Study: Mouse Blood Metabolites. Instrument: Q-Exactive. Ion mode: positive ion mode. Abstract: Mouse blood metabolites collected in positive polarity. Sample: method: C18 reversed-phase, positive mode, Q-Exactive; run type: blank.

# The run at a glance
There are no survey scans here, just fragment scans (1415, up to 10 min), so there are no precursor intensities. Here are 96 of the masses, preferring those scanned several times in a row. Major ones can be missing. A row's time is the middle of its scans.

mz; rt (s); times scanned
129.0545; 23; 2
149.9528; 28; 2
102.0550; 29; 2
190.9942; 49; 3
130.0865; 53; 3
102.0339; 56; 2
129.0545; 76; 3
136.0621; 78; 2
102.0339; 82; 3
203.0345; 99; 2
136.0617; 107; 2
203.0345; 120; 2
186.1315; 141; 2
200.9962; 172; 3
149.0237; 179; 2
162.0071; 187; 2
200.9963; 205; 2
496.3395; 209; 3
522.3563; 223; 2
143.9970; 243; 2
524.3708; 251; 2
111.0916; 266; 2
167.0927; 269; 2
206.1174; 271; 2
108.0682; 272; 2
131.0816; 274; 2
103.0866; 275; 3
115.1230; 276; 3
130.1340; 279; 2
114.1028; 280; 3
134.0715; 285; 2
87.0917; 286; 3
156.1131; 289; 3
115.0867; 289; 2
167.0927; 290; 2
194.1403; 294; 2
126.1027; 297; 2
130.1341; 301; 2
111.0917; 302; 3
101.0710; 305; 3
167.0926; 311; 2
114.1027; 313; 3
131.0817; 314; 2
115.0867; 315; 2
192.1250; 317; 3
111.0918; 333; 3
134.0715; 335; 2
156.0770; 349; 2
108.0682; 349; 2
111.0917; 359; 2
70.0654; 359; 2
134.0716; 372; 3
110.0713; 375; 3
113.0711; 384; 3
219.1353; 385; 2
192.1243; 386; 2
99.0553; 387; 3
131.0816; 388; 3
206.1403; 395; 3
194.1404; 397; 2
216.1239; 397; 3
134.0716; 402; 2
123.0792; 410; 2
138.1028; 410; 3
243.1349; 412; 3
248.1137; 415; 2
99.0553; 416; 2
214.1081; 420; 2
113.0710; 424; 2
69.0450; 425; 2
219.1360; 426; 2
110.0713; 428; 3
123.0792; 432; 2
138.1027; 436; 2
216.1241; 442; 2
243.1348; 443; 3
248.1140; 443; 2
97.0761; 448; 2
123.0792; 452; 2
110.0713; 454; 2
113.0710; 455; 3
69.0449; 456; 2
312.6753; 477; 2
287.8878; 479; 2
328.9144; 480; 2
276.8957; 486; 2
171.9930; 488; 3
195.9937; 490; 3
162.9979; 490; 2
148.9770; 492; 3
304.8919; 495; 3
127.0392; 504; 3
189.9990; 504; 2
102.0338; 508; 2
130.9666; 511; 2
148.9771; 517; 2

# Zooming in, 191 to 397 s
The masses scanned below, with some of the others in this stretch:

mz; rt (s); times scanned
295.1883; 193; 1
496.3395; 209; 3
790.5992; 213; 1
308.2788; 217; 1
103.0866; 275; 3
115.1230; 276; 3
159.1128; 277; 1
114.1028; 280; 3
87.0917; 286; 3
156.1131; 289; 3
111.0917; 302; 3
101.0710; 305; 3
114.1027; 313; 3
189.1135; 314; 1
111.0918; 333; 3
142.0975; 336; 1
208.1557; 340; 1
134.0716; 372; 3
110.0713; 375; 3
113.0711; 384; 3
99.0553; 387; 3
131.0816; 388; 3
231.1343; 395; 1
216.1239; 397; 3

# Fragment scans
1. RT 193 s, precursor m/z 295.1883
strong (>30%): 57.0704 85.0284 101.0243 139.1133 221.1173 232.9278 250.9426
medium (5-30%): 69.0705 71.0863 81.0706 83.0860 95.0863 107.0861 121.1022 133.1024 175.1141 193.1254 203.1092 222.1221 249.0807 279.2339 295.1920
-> Ion formula C17H27O4+; adduct and structure open.

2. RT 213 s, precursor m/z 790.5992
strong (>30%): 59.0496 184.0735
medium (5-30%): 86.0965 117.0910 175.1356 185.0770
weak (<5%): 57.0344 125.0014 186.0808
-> Small ions: 86.0965 C5H12N+, 59.0496 C3H7O+.

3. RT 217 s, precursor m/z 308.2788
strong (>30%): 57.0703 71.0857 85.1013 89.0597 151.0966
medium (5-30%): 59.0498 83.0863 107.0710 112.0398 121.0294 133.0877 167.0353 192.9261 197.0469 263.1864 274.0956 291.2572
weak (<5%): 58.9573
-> Likely formula C16H34O4 ([M+NH4]+, ion C16H38NO4+).
Structure candidates for C16H34O4 [M+NH4]+, most likely first: 0.49 2-[2-(2-decoxyethoxy)ethoxy]ethanol, CCCCCCCCCCOCCOCCOCCO; 0.14 2-[2-[2-(8-methylnonoxy)ethoxy]ethoxy]ethanol, CC(C)CCCCCCCOCCOCCOCCO; 0.06 2-[2-[2-(3-methylnonoxy)ethoxy]ethoxy]ethanol, CCCCCCC(C)CCOCCOCCOCCO; 0.04 2-[2-[2-(7-methylnonoxy)ethoxy]ethoxy]ethanol, CCC(C)CCCCCCOCCOCCOCCO; 0.27 none of these

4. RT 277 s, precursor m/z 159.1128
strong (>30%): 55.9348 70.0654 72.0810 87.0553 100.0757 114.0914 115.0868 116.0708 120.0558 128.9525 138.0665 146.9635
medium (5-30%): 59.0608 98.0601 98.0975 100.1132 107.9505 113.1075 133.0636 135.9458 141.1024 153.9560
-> Likely formula C7H14N2O2 ([M+H]+, ion C7H15N2O2+).
Structure candidates for C7H14N2O2 [M+H]+, most likely first: 0.15 CC(=O)C(=O)NCCCCN (in silico); 0.03 CC(=N)CCCC(N)C(=O)O (in silico); 0.82 none of these

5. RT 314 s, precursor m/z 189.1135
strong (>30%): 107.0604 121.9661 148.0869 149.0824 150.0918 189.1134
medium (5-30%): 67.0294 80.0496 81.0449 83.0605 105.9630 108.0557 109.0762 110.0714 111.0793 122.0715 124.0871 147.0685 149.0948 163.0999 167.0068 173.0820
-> Ion formula C10H13N4+; adduct and structure open.

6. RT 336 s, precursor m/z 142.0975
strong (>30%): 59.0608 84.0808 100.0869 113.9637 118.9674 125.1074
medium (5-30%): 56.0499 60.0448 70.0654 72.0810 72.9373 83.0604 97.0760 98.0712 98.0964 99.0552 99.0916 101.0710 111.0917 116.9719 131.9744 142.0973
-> Likely formula C6H11N3O ([M+H]+, ion C6H12N3O+).

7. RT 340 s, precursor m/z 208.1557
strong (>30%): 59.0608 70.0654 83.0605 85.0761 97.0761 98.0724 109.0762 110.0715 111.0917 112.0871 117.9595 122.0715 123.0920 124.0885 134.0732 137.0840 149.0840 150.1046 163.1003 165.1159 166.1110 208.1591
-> Ion formula probably C10H18N5+. Some main peaks are unassigned, so the spectrum may be mixed.

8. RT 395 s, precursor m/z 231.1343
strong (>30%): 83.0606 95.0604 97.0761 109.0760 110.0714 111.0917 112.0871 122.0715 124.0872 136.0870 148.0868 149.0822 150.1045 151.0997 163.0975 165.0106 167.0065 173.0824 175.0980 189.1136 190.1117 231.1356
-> Ion formula probably C11H15N6+. This ion alone may not settle the call.

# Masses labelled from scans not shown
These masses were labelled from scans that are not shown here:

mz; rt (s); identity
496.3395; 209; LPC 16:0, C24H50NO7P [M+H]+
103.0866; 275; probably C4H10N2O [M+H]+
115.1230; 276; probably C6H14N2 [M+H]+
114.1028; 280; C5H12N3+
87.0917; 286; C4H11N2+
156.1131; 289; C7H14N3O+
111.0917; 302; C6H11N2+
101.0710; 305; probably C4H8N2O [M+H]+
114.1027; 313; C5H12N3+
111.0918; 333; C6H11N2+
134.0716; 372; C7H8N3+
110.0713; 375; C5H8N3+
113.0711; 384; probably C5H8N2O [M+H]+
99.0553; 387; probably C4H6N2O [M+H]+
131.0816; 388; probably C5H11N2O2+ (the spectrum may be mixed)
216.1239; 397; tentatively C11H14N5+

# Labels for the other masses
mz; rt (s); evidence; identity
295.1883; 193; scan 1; C17H27O4+
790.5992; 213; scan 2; unassigned
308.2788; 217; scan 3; probably C16H34O4 [M+NH4]+
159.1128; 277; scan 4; probably C7H14N2O2 [M+H]+
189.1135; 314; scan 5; C10H13N4+
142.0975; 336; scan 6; probably C6H11N3O [M+H]+
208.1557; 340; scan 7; tentatively C10H18N5+ (the spectrum may be mixed)
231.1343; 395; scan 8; tentatively C11H15N6+